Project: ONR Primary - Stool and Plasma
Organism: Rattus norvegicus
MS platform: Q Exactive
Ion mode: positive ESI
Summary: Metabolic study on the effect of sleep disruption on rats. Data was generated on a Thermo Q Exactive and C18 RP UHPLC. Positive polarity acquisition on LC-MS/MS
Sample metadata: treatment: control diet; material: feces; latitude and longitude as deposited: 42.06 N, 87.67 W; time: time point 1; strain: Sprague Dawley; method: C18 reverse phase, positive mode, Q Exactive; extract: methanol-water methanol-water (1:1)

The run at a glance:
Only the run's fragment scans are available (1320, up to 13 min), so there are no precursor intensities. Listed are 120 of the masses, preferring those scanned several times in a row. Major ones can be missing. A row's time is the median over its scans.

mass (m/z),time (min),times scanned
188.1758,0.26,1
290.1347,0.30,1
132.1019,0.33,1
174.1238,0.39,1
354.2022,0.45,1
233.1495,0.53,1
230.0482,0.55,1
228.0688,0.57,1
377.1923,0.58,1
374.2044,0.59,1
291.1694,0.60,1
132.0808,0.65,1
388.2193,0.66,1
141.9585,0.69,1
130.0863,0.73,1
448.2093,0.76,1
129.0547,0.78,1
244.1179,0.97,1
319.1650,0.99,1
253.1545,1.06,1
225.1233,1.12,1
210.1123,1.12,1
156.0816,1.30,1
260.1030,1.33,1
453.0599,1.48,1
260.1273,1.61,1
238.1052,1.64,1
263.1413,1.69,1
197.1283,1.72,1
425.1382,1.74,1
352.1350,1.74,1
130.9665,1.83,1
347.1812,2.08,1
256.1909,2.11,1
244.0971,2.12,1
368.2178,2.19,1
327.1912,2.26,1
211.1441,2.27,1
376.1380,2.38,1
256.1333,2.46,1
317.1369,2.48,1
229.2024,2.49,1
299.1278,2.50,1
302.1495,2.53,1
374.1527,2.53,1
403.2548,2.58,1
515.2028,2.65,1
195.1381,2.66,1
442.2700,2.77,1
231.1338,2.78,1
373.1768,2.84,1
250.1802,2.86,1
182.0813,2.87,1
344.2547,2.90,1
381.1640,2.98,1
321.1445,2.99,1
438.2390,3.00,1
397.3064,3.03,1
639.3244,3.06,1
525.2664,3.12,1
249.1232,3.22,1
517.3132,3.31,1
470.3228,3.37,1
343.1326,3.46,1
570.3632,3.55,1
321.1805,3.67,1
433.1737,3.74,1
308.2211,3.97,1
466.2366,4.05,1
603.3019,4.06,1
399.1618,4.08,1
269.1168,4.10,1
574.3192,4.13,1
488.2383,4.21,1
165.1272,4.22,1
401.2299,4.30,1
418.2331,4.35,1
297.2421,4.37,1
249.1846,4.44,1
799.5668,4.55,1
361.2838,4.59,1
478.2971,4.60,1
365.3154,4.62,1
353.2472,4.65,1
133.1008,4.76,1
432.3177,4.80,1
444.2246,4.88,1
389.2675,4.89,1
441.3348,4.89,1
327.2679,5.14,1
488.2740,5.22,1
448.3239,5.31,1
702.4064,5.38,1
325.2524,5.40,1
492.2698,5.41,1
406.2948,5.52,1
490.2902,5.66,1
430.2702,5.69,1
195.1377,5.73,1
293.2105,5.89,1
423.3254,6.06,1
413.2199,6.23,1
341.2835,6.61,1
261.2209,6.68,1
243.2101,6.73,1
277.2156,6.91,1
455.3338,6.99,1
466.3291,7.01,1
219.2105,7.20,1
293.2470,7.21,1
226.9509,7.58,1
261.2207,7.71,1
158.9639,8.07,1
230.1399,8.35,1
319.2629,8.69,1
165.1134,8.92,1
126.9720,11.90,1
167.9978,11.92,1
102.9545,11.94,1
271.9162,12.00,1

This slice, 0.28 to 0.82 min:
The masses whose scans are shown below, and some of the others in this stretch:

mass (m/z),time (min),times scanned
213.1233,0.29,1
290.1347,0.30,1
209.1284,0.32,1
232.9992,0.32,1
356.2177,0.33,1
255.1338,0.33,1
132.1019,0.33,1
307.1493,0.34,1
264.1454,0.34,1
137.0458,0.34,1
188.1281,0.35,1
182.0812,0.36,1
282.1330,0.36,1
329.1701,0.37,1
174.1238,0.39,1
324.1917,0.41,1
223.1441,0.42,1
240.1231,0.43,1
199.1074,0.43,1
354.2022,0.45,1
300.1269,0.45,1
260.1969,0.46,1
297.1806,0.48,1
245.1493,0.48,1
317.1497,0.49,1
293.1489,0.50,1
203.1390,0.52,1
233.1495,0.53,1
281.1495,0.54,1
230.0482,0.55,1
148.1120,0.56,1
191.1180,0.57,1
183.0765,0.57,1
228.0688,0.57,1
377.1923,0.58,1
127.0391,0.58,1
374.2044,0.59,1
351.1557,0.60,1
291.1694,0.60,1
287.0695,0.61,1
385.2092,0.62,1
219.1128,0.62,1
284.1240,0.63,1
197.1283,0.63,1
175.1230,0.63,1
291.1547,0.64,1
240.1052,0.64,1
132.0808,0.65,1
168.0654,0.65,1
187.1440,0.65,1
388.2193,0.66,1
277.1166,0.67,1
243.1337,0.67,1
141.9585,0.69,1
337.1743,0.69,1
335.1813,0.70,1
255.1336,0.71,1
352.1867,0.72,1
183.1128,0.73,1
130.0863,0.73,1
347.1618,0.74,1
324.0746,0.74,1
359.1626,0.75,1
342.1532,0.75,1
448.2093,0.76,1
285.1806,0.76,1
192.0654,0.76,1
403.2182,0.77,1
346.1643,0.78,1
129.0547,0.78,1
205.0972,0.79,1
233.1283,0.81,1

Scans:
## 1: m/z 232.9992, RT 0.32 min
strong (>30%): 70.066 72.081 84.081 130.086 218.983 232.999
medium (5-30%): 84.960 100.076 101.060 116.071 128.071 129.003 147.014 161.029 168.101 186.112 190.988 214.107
Mass differences fit C2H2O to 190.988.

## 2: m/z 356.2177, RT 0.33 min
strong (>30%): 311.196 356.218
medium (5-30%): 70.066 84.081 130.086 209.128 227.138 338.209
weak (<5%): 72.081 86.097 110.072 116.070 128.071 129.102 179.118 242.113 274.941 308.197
C17H30N3O5+; most likely C17H29N3O5 as [M+H]+. No structure assigned. Class: Carboxylic acids and derivatives.
Annotated peaks:
  70.066: C4H8N+
  72.081: C4H10N+
  84.081: C5H10N+
  86.097: C5H12N+
  110.072: C5H8N3+
  116.070: C5H10NO2+
  128.071: C6H10NO2+
  129.102: C6H13N2O+
  130.086: C6H12NO2+
  179.118: C10H15N2O+
  209.128: C11H17N2O2+
  242.113: C10H16N3O4+
  308.197: C16H26N3O3+ (loss of CH4O2)
  311.196: C16H27N2O4+ (loss of CH3NO)
  338.209: C17H28N3O4+ (loss of H2O)
  356.218: C17H30N3O5+ (precursor)
Structure candidates for C17H29N3O5 [M+H]+, most likely first:
  NC(CCCCN=C1CNCC(CC=CCC(=O)O)C1CO)C(=O)O (in silico) (15%)
  something else (85%)

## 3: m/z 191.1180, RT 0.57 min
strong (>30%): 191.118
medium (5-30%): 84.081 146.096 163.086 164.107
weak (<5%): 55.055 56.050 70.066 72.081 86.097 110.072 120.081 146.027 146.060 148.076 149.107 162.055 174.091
Best ion formula, uncertain: C11H15N2O+.
Annotated peaks:
  55.055: C4H7+
  56.050: C3H6N+
  70.066: C4H8N+
  72.081: C4H10N+
  84.081: C5H10N+
  86.097: C5H12N+
  120.081: C8H10N+ (loss of C3H5NO)
  146.060: C9H8NO+ (loss of C2H7N)
  146.096: C10H12N+ (loss of CH3NO)
  148.076: C9H10NO+ (loss of C2H5N)
  149.107: C9H13N2+ (loss of C2H2O)
  163.086: C9H11N2O+ (loss of C2H4)
  164.107: C10H14NO+ (loss of HCN)
  174.091: C11H12NO+ (loss of NH3)
  191.118: C11H15N2O+ (precursor)

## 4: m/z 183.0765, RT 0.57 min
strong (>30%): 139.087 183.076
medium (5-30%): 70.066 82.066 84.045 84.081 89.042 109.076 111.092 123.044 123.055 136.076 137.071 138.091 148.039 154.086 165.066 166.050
Ion formula C8H11N2O3+; adduct and structure open.
Annotated peaks:
  70.066: C4H8N+
  82.066: C5H8N+
  84.045: C4H6NO+ (loss of C4H5NO2)
  84.081: C5H10N+ (loss of C3HNO3)
  109.076: C6H9N2+ (loss of C2H2O3)
  111.092: C6H11N2+ (loss of C2O3)
  123.044: C7H7O2+ (loss of CH4N2O)
  123.055: C6H7N2O+ (loss of C2H4O2)
  137.071: C7H9N2O+ (loss of CH2O2)
  139.087: C7H11N2O+ (loss of CO2)
  148.039: C8H6NO2+ (loss of H2O + NH3)
  165.066: C8H9N2O2+ (loss of H2O)
  166.050: C8H8NO3+ (loss of NH3)
  183.076: C8H11N2O3+ (precursor)

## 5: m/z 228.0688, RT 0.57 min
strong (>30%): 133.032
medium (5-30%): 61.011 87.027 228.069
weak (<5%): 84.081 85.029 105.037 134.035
Best ion formula, uncertain: C10H14NO3S+.
Annotated peaks:
  61.011: C2H5S+
  87.027: C4H7S+
  133.032: C5H9O2S+ (loss of C5H5NO)
  228.069: C10H14NO3S+ (precursor)
Structure candidates for C10H14NO3S [M]+, most likely first:
  CSCCC(C(=O)O)[n+]1cccc(O)c1 (in silico) (17%)
  something else (83%)

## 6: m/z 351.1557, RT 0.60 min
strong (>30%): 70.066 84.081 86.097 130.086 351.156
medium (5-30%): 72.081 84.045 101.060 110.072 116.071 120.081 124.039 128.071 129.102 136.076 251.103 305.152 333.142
Best ion formula, uncertain: C17H23N2O6+.
Annotated peaks:
  70.066: C4H8N+
  72.081: C4H10N+
  84.045: C4H6NO+
  84.081: C5H10N+
  86.097: C5H12N+
  101.060: C5H9O2+
  116.071: C5H10NO2+
  120.081: C8H10N+
  124.039: C6H6NO2+
  128.071: C6H10NO2+
  129.102: C6H13N2O+
  130.086: C6H12NO2+
  136.076: C8H10NO+
  251.103: C12H15N2O4+
  351.156: C17H23N2O6+ (precursor)

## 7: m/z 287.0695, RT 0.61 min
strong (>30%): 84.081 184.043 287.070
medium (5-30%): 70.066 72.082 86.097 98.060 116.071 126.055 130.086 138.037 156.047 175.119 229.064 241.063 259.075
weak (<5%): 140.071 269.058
Ion formula C11H15N2O5S+; adduct and structure open.
Annotated peaks:
  70.066: C4H8N+
  72.082: C4H10N+
  84.081: C5H10N+
  86.097: C5H12N+
  98.060: C5H8NO+
  116.071: C5H10NO2+
  126.055: C6H8NO2+
  130.086: C6H12NO2+
  138.037: C7H8NS+
  140.071: C7H10NO2+
  156.047: C7H10NOS+
  184.043: C8H10NO2S+
  229.064: C9H13N2O3S+ (loss of C2H2O2)
  259.075: C10H15N2O4S+ (loss of CO)
  269.058: C11H13N2O4S+ (loss of H2O)
  287.070: C11H15N2O5S+ (precursor)

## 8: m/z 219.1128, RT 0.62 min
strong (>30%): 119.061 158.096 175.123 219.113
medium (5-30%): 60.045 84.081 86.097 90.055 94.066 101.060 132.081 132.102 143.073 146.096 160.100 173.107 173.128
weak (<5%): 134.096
C12H15N2O2+; most likely C12H14N2O2 as [M+H]+. No structure assigned.
Annotated peaks:
  60.045: C2H6NO+
  84.081: C5H10N+
  90.055: C3H8NO2+
  94.066: C6H8N+
  101.060: C5H9O2+
  119.061: C7H7N2+
  132.081: C9H10N+ (loss of C3H5NO2)
  134.096: C9H12N+ (loss of C3H3NO2)
  146.096: C10H12N+ (loss of C2H3NO2)
  158.096: C11H12N+ (loss of CH3NO2)
  173.107: C11H13N2+ (loss of CH2O2)
  175.123: C11H15N2+ (loss of CO2)
  219.113: C12H15N2O2+ (precursor)

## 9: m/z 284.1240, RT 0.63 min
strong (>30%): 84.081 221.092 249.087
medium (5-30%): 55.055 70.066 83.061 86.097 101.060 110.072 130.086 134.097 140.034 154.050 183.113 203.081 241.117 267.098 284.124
Ion formula C12H18N3O5+; adduct and structure open. Class: Carboxylic acids and derivatives.
Annotated peaks:
  55.055: C4H7+
  70.066: C4H8N+
  83.061: C4H7N2+
  84.081: C5H10N+
  86.097: C5H12N+
  101.060: C5H9O2+
  110.072: C5H8N3+
  130.086: C6H12NO2+
  134.097: C9H12N+
  140.034: C6H6NO3+
  154.050: C7H8NO3+
  183.113: C9H15N2O2+
  203.081: C11H11N2O2+
  221.092: C11H13N2O3+ (loss of CH5NO2)
  249.087: C12H13N2O4+ (loss of H2O + NH3)
  267.098: C12H15N2O5+ (loss of NH3)
  284.124: C12H18N3O5+ (precursor)

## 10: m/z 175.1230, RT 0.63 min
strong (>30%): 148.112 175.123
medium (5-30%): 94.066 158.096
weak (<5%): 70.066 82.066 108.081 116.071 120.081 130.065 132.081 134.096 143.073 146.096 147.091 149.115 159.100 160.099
Ion formula C11H15N2+; adduct and structure open.
Annotated peaks:
  94.066: C6H8N+ (loss of C5H7N)
  120.081: C8H10N+ (loss of C3H5N)
  132.081: C9H10N+ (loss of C2H5N)
  134.096: C9H12N+ (loss of C2H3N)
  148.112: C10H14N+ (loss of HCN)
  158.096: C11H12N+ (loss of NH3)
  175.123: C11H15N2+ (precursor)

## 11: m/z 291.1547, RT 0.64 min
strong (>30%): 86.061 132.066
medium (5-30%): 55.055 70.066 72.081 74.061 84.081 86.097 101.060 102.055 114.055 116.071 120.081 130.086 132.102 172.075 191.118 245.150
C12H23N2O6+; most likely C12H22N2O6 as [M+H]+. No structure assigned. Class: Carboxylic acids and derivatives.
Annotated peaks:
  55.055: C4H7+
  70.066: C4H8N+
  72.081: C4H10N+
  74.061: C3H8NO+
  84.081: C5H10N+
  86.061: C4H8NO+
  86.097: C5H12N+
  101.060: C5H9O2+
  102.055: C4H8NO2+
  114.055: C5H8NO2+
  116.071: C5H10NO2+
  120.081: C8H10N+
  130.086: C6H12NO2+
  132.066: C5H10NO3+
  132.102: C6H14NO2+
  172.075: C11H10NO+
  191.118: C11H15N2O+
  245.150: C11H21N2O4+ (loss of CH2O2)
Structure candidates for C12H22N2O6 [M+H]+, most likely first:
  CCC(C)C(NC(=O)CNC(C(=O)O)C(C)O)C(=O)O (in silico) (7%)
  CC(C)CC(NC(=O)CNC(C(=O)O)C(C)O)C(=O)O (in silico) (6%)
  something else (87%)

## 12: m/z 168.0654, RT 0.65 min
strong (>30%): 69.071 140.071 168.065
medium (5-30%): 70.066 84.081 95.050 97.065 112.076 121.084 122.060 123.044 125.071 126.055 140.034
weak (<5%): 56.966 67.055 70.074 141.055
Ion formula C8H10NO3+; adduct and structure open.
Annotated peaks:
  69.071: C5H9+ (loss of C3HNO3)
  70.066: C4H8N+ (loss of C4H2O3)
  84.081: C5H10N+ (loss of C3O3)
  95.050: C6H7O+ (loss of C2H3NO2)
  97.065: C6H9O+ (loss of C2HNO2)
  112.076: C6H10NO+ (loss of C2O2)
  122.060: C7H8NO+ (loss of CH2O2)
  123.044: C7H7O2+ (loss of CH3NO)
  126.055: C6H8NO2+ (loss of C2H2O)
  140.034: C6H6NO3+ (loss of C2H4)
  140.071: C7H10NO2+ (loss of CO)
  141.055: C7H9O3+ (loss of HCN)
  168.065: C8H10NO3+ (precursor)

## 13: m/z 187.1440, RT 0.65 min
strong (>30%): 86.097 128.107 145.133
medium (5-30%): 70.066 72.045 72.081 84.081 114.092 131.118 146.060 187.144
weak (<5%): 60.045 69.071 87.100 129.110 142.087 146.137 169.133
C9H19N2O2+; most likely C9H18N2O2 as [M+H]+. No structure assigned. Class: Carboxylic acids and derivatives.
Annotated peaks:
  70.066: C4H8N+
  72.045: C3H6NO+
  72.081: C4H10N+
  84.081: C5H10N+
  86.097: C5H12N+
  114.092: C6H12NO+ (loss of C3H7NO)
  128.107: C7H14NO+ (loss of C2H5NO)
  131.118: C6H15N2O+ (loss of C3H4O)
  142.087: C7H12NO2+ (loss of C2H7N)
  145.133: C7H17N2O+ (loss of C2H2O)
  187.144: C9H19N2O2+ (precursor)
Structure candidates for C9H18N2O2 [M+H]+, most likely first:
  N-(5-acetamidopentyl)acetamide, CC(=O)NCCCCCNC(C)=O (14%)
  N-(4-acetamidobutyl)propanamide, CCC(=O)NCCCCNC(C)=O (in silico) (5%)
  something else (81%)

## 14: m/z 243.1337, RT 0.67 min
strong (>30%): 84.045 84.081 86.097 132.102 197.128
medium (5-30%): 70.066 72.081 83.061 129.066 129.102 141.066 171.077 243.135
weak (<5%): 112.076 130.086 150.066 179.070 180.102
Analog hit: Pyroglutamylvaline | CC(C)C(NC(=O)C1CCC(=O)N1)C(=O)O | [M+H]+ | delta +14.0157 | +CH2. Likely C11H18N2O4, observed as [M+H]+. The formula is firmer than the structure.
Annotated peaks:
  70.066: C4H8N+
  72.081: C4H10N+
  84.045: C4H6NO+
  84.081: C5H10N+
  86.097: C5H12N+
  129.066: C5H9N2O2+
  130.086: C6H12NO2+
  132.102: C6H14NO2+
  197.128: C10H17N2O2+ (loss of CH2O2)
  243.135: C11H19N2O4+ (precursor)

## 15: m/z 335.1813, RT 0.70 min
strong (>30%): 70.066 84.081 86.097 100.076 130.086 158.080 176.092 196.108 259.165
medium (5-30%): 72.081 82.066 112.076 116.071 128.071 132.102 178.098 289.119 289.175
Tentative formulas, best first: C14H27N2O7+ 0.72. Top candidate: [M+H]+ of C14H26N2O7. Assuming C14H27N2O7+: assigned product ions: 289.175 C13H25N2O5+, 259.165 C12H23N2O4+, 176.092 C7H14NO4+, 132.102 C6H14NO2+, 130.086 C6H12NO2+, 128.071 C6H10NO2+, 116.071 C5H10NO2+, 112.076 C6H10NO+, 100.076 C5H10NO+, 86.097 C5H12N+, 84.081 C5H10N+, 82.066 C5H8N+, 72.081 C4H10N+, 70.066 C4H8N+. Mass differences fit C8H13NO5 to 132.102.

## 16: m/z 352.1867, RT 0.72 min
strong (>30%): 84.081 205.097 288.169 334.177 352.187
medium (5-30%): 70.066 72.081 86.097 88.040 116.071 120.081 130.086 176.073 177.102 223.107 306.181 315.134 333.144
Ion formula C17H26N3O5+; adduct and structure open. Class: Carboxylic acids and derivatives.
Annotated peaks:
  70.066: C4H8N+
  72.081: C4H10N+
  84.081: C5H10N+
  86.097: C5H12N+
  88.040: C3H6NO2+
  116.071: C5H10NO2+
  120.081: C8H10N+
  130.086: C6H12NO2+
  177.102: C10H13N2O+
  205.097: C11H13N2O2+
  223.107: C11H15N2O3+
  306.181: C16H24N3O3+ (loss of CH2O2)
  334.177: C17H24N3O4+ (loss of H2O)
  352.187: C17H26N3O5+ (precursor)

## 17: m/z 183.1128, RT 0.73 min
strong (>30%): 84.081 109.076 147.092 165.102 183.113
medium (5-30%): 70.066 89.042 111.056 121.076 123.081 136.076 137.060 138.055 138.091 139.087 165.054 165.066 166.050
Ion formula C9H15N2O2+; adduct and structure open.
Annotated peaks:
  70.066: C4H8N+
  84.081: C5H10N+ (loss of C4H5NO2)
  109.076: C6H9N2+ (loss of C3H6O2)
  111.056: C5H7N2O+ (loss of C4H8O)
  121.076: C7H9N2+ (loss of C2H6O2)
  123.081: C8H11O+ (loss of CH4N2O)
  136.076: C8H10NO+ (loss of CH5NO)
  137.060: C8H9O2+ (loss of CH6N2)
  138.055: C7H8NO2+ (loss of C2H7N)
  138.091: C8H12NO+ (loss of CH3NO)
  139.087: C7H11N2O+ (loss of C2H4O)
  147.092: C9H11N2+ (loss of 2 H2O)
  165.102: C9H13N2O+ (loss of H2O)
  183.113: C9H15N2O2+ (precursor)

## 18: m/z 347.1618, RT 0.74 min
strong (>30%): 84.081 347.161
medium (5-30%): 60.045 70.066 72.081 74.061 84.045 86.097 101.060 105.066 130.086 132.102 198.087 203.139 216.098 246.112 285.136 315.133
Fragments with one fitting formula: 105.066 C3H9N2O2+, 101.060 C5H9O2+, 86.097 C5H12N+, 84.081 C5H10N+, 84.045 C4H6NO+, 74.061 C3H8NO+, 72.081 C4H10N+, 70.066 C4H8N+, 60.045 C2H6NO+. Possible markers: 86.097 (leucine or isoleucine immonium), 84.081 (lysine or pipecolate immonium), 84.045 (glutamate or glutamine fragment).

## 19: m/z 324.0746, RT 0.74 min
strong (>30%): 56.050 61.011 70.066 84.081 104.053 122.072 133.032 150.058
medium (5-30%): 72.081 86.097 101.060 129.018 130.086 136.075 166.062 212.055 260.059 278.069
Ion formula C11H18NO8S+; adduct and structure open. Class: Carboxylic acids and derivatives.
Annotated peaks:
  56.050: C3H6N+
  61.011: C2H5S+
  70.066: C4H8N+
  72.081: C4H10N+
  84.081: C5H10N+
  86.097: C5H12N+
  101.060: C5H9O2+
  104.053: C4H10NS+
  129.018: C5H5O4+
  130.086: C6H12NO2+
  133.032: C5H9O2S+
  136.075: C8H10NO+
  150.058: C5H12NO2S+
  212.055: C9H10NO5+
  260.059: C10H14NO5S+ (loss of CH2O2 + H2O)
  278.069: C10H16NO6S+ (loss of CH2O2)

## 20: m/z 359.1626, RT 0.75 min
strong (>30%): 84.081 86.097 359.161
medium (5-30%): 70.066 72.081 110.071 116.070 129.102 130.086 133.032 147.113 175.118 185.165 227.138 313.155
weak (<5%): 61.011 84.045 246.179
Tentative formulas, best first: C16H27N2O5S+ 0.45. Fragments with one fitting formula: 147.113 C6H15N2O2+, 129.102 C6H13N2O+, 116.070 C5H10NO2+, 110.071 C5H8N3+, 86.097 C5H12N+, 84.081 C5H10N+, 84.045 C4H6NO+, 72.081 C4H10N+, 70.066 C4H8N+. Possible markers: 86.097 (leucine or isoleucine immonium), 84.081 (lysine or pipecolate immonium), 70.066 (proline immonium).

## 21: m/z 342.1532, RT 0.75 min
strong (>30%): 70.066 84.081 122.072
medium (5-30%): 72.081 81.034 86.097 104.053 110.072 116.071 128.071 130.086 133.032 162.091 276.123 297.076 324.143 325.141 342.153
Fragments with one fitting formula: 130.086 C6H12NO2+, 128.071 C6H10NO2+, 116.071 C5H10NO2+, 110.072 C5H8N3+, 86.097 C5H12N+, 84.081 C5H10N+, 81.034 C5H5O+, 72.081 C4H10N+, 70.066 C4H8N+. Possible markers: 86.097 (leucine or isoleucine immonium), 84.081 (lysine or pipecolate immonium), 70.066 (proline immonium).

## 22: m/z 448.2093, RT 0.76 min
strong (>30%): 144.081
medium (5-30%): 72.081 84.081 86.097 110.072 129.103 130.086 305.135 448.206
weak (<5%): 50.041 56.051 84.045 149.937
Fragments with one fitting formula: 144.081 C10H10N+, 129.103 C6H13N2O+, 110.072 C5H8N3+, 86.097 C5H12N+, 84.081 C5H10N+, 72.081 C4H10N+. Possible markers: 84.081 (lysine or pipecolate immonium).

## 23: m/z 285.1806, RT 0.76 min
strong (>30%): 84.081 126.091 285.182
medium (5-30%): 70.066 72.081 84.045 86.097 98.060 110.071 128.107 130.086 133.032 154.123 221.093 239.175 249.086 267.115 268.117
C14H25N2O4+; most likely C14H24N2O4 as [M+H]+. No structure assigned. Class: Carboxylic acids and derivatives.
Annotated peaks:
  70.066: C4H8N+
  72.081: C4H10N+
  84.045: C4H6NO+
  84.081: C5H10N+
  86.097: C5H12N+
  98.060: C5H8NO+
  126.091: C7H12NO+
  128.107: C7H14NO+
  130.086: C6H12NO2+
  154.123: C9H16NO+
  239.175: C13H23N2O2+ (loss of CH2O2)
  285.182: C14H25N2O4+ (precursor)
Structure candidates for C14H24N2O4 [M+H]+, most likely first:
  CCC(C)C(NC(=O)C1CCCN(C(C)=O)C1)C(=O)O (14%)
  something else (86%)

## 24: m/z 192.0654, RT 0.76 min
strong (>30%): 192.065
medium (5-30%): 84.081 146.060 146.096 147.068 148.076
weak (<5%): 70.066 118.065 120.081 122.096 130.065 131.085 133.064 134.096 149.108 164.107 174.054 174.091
C10H10NO3+; most likely C10H9NO3 as [M+H]+. No structure assigned.
Annotated peaks:
  118.065: C8H8N+ (loss of C2H2O3)
  120.081: C8H10N+ (loss of C2O3)
  130.065: C9H8N+ (loss of CH2O3)
  133.064: C9H9O+ (loss of CHNO2)
  146.060: C9H8NO+ (loss of CH2O2)
  147.068: C9H9NO+•
  148.076: C9H10NO+ (loss of CO2)
  192.065: C10H10NO3+ (precursor)
Structure candidates for C10H9NO3 [M+H]+, most likely first:
  5-hydroxyindole-3-acetic acid, O=C(O)Cc1c[nH]c2ccc(O)cc12 (23%)
  something else (77%)

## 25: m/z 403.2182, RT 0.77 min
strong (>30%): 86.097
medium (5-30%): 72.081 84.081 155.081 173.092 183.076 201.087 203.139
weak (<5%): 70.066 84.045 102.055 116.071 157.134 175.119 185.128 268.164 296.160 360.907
C17H31N4O7+; most likely C17H30N4O7 as [M+H]+. No structure assigned.
Annotated peaks:
  70.066: C4H8N+
  72.081: C4H10N+
  84.081: C5H10N+
  86.097: C5H12N+
  155.081: C7H11N2O2+
  157.134: C8H17N2O+
  173.092: C7H13N2O3+
  183.076: C8H11N2O3+
  201.087: C8H13N2O4+
  203.139: C9H19N2O3+

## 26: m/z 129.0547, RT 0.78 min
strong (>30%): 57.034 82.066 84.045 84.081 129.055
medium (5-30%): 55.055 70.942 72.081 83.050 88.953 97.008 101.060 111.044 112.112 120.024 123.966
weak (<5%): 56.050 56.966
Mass differences fit CO to 101.060, CH2O2 to 83.050. Fragments with one fitting formula: 111.044 C6H7O2+, 101.060 C5H9O2+, 84.045 C4H6NO+, 83.050 C5H7O+, 57.034 C3H5O+, 55.055 C4H7+. Possible markers: 84.045 (glutamate or glutamine fragment).

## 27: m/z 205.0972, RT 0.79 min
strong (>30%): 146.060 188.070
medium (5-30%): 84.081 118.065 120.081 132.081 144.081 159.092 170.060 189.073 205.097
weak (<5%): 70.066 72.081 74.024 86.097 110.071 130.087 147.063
Putatively Tryptophan (C11H12N2O2, [M+H]+): NC(Cc1c[nH]c2ccccc12)C(=O)O The spectrum does not separate it from O=C(O)CNCc1c[nH]c2ccccc12. Compound class: Organoheterocyclic compounds > Indoles and derivatives.
Annotated peaks:
  74.024: C2H4NO2+
  118.065: C8H8N+ (loss of C3H5NO2)
  132.081: C9H10N+ (loss of C2H3NO2)
  144.081: C10H10N+ (loss of CH3NO2)
  146.060: C9H8NO+ (loss of C2H5NO)
  159.092: C10H11N2+ (loss of CH2O2)
  170.060: C11H8NO+ (loss of H2O + NH3)
  188.070: C11H10NO2+ (loss of NH3)
  205.097: C11H13N2O2+ (precursor)

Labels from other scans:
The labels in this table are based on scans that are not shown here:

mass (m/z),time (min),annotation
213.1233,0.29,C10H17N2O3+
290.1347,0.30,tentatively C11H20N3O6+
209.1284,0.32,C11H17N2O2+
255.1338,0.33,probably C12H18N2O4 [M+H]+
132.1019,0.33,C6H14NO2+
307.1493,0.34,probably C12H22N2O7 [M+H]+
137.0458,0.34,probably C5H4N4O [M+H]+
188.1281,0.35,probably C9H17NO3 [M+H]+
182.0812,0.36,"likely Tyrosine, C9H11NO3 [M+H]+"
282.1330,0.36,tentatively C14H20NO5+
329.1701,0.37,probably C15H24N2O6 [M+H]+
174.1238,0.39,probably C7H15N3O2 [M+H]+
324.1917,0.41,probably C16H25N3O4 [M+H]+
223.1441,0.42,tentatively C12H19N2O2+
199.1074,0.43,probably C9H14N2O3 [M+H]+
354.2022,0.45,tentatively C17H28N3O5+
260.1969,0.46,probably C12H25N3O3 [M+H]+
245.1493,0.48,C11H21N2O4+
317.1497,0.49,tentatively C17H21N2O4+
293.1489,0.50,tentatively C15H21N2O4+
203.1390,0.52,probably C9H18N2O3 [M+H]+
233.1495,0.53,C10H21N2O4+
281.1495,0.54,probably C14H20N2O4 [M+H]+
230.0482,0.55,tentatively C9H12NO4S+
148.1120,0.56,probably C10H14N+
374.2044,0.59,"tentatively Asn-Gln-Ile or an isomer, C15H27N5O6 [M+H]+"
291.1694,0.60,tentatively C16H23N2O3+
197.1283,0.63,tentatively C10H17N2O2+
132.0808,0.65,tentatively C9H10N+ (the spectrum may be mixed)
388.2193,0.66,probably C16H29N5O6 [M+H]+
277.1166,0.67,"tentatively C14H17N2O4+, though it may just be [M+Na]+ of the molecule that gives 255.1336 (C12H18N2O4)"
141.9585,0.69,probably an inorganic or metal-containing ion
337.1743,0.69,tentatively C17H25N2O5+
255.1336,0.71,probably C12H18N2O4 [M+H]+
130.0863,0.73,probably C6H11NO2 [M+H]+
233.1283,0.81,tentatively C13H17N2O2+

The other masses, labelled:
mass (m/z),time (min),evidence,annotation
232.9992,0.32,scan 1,unknown
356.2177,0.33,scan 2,probably C17H29N3O5 [M+H]+
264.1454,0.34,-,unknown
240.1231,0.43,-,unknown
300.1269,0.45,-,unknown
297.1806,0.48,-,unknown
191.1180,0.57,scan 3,tentatively C11H15N2O+
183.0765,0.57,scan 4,C8H11N2O3+
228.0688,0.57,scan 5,tentatively C10H14NO3S+
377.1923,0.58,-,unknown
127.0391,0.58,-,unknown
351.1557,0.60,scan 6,tentatively C17H23N2O6+
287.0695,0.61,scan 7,C11H15N2O5S+
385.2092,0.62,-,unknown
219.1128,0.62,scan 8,probably C12H14N2O2 [M+H]+
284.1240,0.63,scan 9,C12H18N3O5+
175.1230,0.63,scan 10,C11H15N2+
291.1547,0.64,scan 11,probably C12H22N2O6 [M+H]+
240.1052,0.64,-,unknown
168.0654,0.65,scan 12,C8H10NO3+
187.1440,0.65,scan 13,probably C9H18N2O2 [M+H]+
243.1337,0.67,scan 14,probably C11H18N2O4 [M+H]+
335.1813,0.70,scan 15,unknown
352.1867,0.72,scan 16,C17H26N3O5+
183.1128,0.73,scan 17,C9H15N2O2+
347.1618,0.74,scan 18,unknown
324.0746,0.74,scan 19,C11H18NO8S+
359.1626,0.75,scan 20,unknown
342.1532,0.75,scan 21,unknown
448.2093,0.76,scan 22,unknown
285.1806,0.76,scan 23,probably C14H24N2O4 [M+H]+
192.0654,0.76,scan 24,probably C10H9NO3 [M+H]+
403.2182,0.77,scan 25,probably C17H30N4O7 [M+H]+
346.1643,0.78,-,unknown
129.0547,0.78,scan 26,unknown
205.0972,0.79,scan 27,"putatively Tryptophan or an isomer, C11H12N2O2 [M+H]+"